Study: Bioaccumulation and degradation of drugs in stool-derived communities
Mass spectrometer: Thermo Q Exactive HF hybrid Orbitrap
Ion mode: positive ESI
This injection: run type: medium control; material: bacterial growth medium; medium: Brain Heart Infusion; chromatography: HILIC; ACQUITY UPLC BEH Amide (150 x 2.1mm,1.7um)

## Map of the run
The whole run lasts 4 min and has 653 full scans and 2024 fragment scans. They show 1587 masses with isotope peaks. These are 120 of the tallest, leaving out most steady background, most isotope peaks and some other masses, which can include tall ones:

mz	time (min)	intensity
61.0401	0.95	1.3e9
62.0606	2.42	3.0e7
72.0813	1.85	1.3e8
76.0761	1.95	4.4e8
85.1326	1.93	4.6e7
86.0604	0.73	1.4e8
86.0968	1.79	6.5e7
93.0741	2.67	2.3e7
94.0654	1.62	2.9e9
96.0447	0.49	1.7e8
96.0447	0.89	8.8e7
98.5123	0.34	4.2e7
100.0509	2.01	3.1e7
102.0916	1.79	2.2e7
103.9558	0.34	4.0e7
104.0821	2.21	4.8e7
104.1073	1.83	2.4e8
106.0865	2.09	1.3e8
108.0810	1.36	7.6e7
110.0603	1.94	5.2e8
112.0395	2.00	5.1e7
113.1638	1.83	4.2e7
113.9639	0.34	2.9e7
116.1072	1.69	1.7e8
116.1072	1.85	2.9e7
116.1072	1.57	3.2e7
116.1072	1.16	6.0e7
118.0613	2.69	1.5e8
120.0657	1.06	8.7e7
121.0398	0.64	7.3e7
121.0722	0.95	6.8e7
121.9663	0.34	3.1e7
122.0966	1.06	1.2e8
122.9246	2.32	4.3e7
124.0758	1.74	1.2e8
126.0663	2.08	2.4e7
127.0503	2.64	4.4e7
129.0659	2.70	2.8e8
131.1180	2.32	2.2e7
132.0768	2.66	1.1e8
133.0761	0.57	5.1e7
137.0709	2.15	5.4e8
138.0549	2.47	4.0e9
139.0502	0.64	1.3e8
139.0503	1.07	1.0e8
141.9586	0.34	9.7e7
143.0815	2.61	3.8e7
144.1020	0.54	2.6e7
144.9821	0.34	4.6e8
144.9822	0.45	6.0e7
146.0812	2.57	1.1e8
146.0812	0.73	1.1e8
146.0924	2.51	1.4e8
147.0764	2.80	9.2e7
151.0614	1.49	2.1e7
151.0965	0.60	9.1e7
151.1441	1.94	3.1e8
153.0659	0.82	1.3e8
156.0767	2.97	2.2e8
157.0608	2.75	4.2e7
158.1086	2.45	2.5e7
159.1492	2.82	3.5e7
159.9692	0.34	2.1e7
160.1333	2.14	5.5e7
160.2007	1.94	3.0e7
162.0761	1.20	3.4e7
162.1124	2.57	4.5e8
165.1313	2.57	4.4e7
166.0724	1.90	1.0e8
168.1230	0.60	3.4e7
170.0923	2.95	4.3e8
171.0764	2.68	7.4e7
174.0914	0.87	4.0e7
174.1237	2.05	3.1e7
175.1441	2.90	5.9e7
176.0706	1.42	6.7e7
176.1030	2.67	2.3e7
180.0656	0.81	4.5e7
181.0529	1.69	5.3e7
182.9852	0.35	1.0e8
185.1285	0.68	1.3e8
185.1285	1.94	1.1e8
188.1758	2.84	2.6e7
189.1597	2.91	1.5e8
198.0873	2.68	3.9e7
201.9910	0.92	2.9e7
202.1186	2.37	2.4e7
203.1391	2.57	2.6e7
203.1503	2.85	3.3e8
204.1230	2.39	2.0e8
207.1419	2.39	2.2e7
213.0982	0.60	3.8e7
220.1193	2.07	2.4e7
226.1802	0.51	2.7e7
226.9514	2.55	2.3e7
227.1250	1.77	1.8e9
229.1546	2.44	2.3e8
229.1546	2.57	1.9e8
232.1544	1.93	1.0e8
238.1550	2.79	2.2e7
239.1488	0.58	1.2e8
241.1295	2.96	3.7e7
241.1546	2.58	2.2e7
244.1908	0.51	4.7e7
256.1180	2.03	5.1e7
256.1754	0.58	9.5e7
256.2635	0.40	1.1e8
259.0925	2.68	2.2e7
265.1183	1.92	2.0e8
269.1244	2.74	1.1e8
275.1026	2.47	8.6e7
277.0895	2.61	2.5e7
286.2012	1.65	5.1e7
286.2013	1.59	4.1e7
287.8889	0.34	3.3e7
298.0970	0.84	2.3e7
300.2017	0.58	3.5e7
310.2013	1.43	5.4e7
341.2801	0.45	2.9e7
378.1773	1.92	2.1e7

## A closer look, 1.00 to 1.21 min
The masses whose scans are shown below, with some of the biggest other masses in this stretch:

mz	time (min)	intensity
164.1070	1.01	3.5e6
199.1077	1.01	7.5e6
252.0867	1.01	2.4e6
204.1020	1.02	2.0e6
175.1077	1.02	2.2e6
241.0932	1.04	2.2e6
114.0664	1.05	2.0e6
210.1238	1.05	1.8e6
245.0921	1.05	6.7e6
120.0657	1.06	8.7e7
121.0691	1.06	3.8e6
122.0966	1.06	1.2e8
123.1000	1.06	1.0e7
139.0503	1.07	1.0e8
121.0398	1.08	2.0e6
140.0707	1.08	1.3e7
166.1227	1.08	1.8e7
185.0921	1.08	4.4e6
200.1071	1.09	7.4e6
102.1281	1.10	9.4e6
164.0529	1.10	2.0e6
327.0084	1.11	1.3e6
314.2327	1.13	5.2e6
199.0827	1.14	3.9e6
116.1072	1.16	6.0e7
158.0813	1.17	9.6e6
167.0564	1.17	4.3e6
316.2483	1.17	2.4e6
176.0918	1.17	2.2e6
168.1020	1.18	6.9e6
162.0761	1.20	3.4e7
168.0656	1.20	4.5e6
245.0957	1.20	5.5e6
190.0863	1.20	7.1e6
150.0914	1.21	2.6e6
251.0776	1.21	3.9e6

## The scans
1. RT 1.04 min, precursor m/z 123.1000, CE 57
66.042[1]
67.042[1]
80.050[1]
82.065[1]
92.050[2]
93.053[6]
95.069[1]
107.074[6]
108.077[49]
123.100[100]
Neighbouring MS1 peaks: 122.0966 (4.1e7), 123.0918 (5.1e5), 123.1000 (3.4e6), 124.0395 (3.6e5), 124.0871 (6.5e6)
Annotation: Ion formula C8H12N+; adduct and structure open. What was isolated is the M+1 isotope of that ion.

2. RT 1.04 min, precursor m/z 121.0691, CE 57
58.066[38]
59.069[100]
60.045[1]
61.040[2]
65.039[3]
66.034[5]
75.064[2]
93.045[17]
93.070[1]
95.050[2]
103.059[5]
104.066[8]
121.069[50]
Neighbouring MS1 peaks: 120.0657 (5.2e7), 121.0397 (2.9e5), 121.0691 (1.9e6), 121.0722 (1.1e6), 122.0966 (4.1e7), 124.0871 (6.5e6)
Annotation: Ion formula C4H10NO3+; adduct and structure open. What was isolated is the M+1 isotope of that ion.

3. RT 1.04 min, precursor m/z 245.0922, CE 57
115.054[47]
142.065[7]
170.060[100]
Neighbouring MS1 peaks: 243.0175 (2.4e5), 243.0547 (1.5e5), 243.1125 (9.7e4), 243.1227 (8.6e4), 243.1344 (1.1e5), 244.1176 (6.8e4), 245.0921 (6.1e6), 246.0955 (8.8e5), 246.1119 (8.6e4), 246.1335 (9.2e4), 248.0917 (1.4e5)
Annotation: C13H13N2O3+; most likely C13H12N2O3 as [M+H]+. No structure assigned. Estimated probability 0.96.
Peaks:
170.060: C11H8NO+ (C2H5NO2 lost)
142.065: C10H8N+
115.054: C9H7+
Ranked candidates for C13H12N2O3 [M+H]+:
2-[3-(1H-indol-2-yl)prop-2-enoylamino]acetic acid, O=C(O)CNC(=O)C=Cc1cc2ccccc2[nH]1 (0.21)
Indolyl-3-acryloylglycine, O=C(O)CNC(=O)C=Cc1c[nH]c2ccccc12 (0.18)
not listed (0.61)

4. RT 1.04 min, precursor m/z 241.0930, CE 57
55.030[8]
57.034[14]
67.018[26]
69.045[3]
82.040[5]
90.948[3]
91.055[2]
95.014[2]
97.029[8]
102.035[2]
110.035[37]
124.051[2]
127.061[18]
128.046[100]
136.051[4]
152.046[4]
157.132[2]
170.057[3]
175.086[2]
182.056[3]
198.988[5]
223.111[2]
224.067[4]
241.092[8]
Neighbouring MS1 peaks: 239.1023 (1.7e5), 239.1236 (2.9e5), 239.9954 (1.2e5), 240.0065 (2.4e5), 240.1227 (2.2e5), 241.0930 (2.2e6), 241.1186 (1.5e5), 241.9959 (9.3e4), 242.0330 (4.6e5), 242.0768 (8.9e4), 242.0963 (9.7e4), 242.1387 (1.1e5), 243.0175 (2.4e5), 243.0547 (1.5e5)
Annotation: Ion formula C9H13N4O4+; adduct and structure open. Estimated probability 1.00.
Peaks:
241.092: precursor
224.067: C9H10N3O4+ (NH3 lost)
152.046: C6H6N3O2+ (C3H7NO2 lost)
136.051: C6H6N3O+
128.046: C4H6N3O2+
127.061: C4H7N4O+
110.035: C4H4N3O+
97.029: C5H5O2+
82.040: C3H4N3+
67.018: C4H3O+
57.034: C3H5O+
55.030: C2H3N2+

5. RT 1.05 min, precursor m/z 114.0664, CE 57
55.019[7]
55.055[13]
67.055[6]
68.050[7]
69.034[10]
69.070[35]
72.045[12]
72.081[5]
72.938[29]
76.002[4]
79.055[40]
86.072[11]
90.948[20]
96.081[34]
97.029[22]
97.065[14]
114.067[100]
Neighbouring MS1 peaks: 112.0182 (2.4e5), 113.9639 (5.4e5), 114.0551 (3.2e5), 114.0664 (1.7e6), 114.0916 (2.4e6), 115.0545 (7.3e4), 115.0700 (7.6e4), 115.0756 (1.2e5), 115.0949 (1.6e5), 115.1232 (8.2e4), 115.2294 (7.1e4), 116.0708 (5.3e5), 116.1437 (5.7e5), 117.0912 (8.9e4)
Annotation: Ion formula C4H8N3O+; adduct and structure open. The spectrum may be mixed.

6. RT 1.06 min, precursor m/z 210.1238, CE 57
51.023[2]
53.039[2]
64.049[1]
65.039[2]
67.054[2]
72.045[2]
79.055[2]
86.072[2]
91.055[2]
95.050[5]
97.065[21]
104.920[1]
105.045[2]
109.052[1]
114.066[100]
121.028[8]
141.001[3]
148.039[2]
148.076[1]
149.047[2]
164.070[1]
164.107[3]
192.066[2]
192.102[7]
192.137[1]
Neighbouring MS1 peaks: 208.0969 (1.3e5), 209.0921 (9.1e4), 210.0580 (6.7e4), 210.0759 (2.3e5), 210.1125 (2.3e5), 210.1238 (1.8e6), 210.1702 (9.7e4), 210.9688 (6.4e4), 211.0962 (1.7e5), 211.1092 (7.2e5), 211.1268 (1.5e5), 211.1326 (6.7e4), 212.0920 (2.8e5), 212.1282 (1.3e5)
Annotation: Best ion formula, uncertain: C10H16N3O2+. Estimated probability 0.73.
Peaks:
121.028: C7H5O2+ (C3H11N3 lost)
114.066: C4H8N3O+ (C6H8O lost)
97.065: C6H9O+
95.050: C6H7O+

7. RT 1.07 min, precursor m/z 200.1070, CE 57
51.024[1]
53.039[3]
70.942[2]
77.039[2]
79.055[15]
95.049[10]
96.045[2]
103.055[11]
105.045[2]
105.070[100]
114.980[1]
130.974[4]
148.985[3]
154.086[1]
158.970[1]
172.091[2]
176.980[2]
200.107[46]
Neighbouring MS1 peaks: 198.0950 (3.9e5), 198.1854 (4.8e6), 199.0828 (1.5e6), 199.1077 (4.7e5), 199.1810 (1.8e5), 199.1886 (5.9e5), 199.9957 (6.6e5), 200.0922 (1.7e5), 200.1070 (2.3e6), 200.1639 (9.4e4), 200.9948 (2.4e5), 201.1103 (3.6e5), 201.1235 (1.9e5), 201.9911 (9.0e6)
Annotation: Ion formula C13H14NO+; adduct and structure open. Estimated probability 0.99.
Peaks:
200.107: precursor
105.070: C8H9+ (C5H5NO lost)
103.055: C8H7+ (C5H7NO lost)
95.049: C6H7O+
79.055: C6H7+

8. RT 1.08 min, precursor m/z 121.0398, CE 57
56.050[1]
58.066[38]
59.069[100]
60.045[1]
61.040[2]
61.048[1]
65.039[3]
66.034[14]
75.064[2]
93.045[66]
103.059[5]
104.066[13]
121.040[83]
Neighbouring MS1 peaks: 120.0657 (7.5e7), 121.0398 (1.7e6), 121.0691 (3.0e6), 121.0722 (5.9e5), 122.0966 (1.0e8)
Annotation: Ion formula C6H5N2O+; adduct and structure open. This ion alone may not settle the call. The spectrum may be mixed.

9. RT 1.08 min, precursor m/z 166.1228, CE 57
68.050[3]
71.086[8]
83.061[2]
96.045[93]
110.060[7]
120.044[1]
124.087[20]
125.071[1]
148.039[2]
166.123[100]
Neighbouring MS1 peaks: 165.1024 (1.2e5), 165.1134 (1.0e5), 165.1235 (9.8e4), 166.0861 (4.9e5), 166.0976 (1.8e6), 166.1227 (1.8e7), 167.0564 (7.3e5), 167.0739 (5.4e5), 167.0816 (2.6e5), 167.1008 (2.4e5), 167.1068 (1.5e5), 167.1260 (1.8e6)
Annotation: Ion formula C10H16NO+; adduct and structure open. Estimated probability 0.99.
Peaks:
166.123: precursor
110.060: C6H8NO+ (C4H8 lost)
96.045: C5H6NO+ (C5H10 lost)
71.086: C5H11+ (C5H5NO lost)

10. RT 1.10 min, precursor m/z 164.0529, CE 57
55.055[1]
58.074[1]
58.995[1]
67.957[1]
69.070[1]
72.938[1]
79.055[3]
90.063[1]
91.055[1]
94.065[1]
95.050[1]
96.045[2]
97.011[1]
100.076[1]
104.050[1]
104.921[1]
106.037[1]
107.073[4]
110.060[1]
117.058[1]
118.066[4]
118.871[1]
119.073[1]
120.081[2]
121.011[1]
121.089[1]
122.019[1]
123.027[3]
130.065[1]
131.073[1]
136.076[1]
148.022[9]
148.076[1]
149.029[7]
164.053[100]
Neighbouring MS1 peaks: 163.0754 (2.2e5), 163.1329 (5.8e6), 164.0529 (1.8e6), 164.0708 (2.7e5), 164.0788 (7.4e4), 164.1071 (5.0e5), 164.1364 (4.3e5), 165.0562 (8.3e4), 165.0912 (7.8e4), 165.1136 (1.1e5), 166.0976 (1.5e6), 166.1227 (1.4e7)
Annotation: C9H10NS+; most likely C9H9NS as [M+H]+. No structure assigned. Estimated probability 0.76.
Peaks:
164.053: precursor
149.029: C8H7NS+•
148.022: C8H6NS+ (CH4 lost)
131.073: C9H9N+•
130.065: C9H8N+ (H2S lost)
123.027: C7H7S+ (C2H3N lost)
121.011: C7H5S+ (C2H5N lost)
120.081: C8H10N+ (CS lost)
118.066: C8H8N+ (CH2S lost)
107.073: C7H9N+•
104.050: C7H6N+ (C2H4S lost)
97.011: C5H5S+ (C4H5N lost)
94.065: C6H8N+ (C3H2S lost)
91.055: C7H7+ (C2H3NS lost)
79.055: C6H7+ (C3H3NS lost)
58.995: C2H3S+
55.055: C4H7+

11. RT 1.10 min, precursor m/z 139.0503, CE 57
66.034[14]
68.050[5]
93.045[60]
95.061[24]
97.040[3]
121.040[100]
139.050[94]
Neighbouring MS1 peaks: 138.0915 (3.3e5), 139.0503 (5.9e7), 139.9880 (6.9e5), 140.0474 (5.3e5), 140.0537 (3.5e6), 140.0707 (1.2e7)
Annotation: [M+H]+, C6H6N2O2, O=C(O)C=Cc1cnc[nH]1, Urocanic acid [level 2].
Peaks:
139.050: precursor
121.040: C6H5N2O+ (H2O lost)
97.040: C4H5N2O+ (C2H2O lost)
95.061: C5H7N2+ (CO2 lost)
93.045: C5H5N2+ (CH2O2 lost)
68.050: C4H6N+ (C2HNO2 lost)
66.034: C4H4N+ (C2H3NO2 lost)

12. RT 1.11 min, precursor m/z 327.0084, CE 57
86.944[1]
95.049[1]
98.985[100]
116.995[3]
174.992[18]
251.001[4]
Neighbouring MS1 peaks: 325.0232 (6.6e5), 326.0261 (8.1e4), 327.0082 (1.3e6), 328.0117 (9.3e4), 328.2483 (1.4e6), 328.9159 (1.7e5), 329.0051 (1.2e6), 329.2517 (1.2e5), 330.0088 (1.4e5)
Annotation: Best ion formula, uncertain: C9H19Cl3O4P+.

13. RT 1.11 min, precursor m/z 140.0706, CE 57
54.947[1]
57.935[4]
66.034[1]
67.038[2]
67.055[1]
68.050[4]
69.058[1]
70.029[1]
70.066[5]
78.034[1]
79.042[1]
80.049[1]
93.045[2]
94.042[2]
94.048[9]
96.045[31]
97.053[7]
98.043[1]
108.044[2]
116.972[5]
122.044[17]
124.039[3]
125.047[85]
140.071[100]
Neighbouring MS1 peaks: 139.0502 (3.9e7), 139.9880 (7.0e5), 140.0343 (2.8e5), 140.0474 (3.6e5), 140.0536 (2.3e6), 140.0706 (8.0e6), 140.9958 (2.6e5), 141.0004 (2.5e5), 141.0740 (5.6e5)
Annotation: Ion formula C7H10NO2+; adduct and structure open. A better scan would help confirm this. Estimated probability 0.98.
Peaks:
140.071: precursor
125.047: C6H7NO2+•
96.045: C5H6NO+ (C2H4O lost)
70.066: C4H8N+ (C3H2O2 lost)
68.050: C4H6N+ (C3H4O2 lost)

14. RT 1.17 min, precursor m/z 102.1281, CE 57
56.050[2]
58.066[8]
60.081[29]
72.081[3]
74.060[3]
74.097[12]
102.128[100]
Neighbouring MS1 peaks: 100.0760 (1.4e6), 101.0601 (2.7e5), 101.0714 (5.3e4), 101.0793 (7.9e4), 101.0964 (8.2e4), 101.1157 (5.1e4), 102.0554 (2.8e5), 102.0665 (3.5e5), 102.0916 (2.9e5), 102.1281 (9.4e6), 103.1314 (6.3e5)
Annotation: Ion formula C6H16N+; adduct and structure open. A better scan would help confirm this. Estimated probability 0.95.
Peaks:
102.128: precursor
74.097: C4H12N+ (C2H4 lost)
72.081: C4H10N+ (C2H6 lost)
60.081: C3H10N+ (C3H6 lost)
58.066: C3H8N+ (C3H8 lost)

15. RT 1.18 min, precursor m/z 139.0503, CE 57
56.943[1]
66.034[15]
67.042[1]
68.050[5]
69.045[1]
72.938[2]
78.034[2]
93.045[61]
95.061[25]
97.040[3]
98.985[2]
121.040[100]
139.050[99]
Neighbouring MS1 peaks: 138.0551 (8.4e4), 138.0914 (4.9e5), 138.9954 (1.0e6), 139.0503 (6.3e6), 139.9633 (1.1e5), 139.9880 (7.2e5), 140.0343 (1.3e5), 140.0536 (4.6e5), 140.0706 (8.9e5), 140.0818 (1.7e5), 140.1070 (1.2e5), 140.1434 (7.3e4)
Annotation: [M+H]+, C6H6N2O2, O=C(O)C=Cc1cnc[nH]1, Urocanic acid [level 2].
Peaks:
139.050: precursor
121.040: C6H5N2O+ (H2O lost)
97.040: C4H5N2O+ (C2H2O lost)
95.061: C5H7N2+ (CO2 lost)
93.045: C5H5N2+ (CH2O2 lost)
69.045: C3H5N2+ (C3H2O2 lost)
68.050: C4H6N+ (C2HNO2 lost)
66.034: C4H4N+ (C2H3NO2 lost)

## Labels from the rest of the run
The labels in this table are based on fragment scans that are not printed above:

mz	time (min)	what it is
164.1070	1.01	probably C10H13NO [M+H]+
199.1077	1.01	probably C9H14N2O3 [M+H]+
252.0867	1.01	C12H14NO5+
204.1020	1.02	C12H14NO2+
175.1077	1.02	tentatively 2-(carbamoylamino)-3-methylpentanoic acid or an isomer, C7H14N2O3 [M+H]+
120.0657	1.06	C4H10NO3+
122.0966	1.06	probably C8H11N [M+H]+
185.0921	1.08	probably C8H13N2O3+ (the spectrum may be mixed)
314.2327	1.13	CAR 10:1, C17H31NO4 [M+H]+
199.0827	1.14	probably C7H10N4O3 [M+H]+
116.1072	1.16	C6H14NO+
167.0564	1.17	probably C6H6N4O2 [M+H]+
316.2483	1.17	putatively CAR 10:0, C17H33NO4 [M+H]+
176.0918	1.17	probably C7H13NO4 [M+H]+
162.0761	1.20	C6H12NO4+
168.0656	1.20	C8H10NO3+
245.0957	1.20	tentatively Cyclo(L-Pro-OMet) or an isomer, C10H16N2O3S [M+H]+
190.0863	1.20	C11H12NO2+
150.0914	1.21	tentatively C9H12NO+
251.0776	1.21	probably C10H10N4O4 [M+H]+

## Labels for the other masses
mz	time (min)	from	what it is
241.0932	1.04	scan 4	C9H13N4O4+
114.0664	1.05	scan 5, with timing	C4H8N3O+, probably an in-source fragment of the molecule that gives 210.1238 (tentatively C10H16N3O2+)
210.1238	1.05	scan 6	tentatively C10H16N3O2+
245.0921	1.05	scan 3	probably C13H12N2O3 [M+H]+
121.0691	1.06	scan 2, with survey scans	probably an isotope peak of 120.0657
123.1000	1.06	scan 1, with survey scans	probably an isotope peak of 122.0966
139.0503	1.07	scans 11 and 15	putatively Urocanic acid, C6H6N2O2 [M+H]+
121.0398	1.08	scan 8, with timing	C6H5N2O+, probably an in-source fragment of the molecule that gives 139.0503 (putatively Urocanic acid)
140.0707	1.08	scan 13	probably C7H10NO2+
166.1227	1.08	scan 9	C10H16NO+
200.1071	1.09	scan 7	C13H14NO+
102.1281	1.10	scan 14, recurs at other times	probably C6H16N+ (perhaps background, or a peak's tail)
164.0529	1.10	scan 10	probably C9H9NS [M+H]+
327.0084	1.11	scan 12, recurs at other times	tentatively C9H19Cl3O4P+ (perhaps background, or a peak's tail)
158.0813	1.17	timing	probably [M+H-H2O]+ of the molecule that gives 176.0918 (C7H13NO4)
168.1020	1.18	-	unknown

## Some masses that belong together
- At 1.07 min, 2 masses probably come from one molecule, putatively Urocanic acid (C6H6N2O2): 139.0503 [M+H]+ and 121.0398 fragment.
- At 1.17 min, 2 masses probably come from one molecule, C7H13NO4: 176.0918 [M+H]+ and 158.0813 [M+H-H2O]+.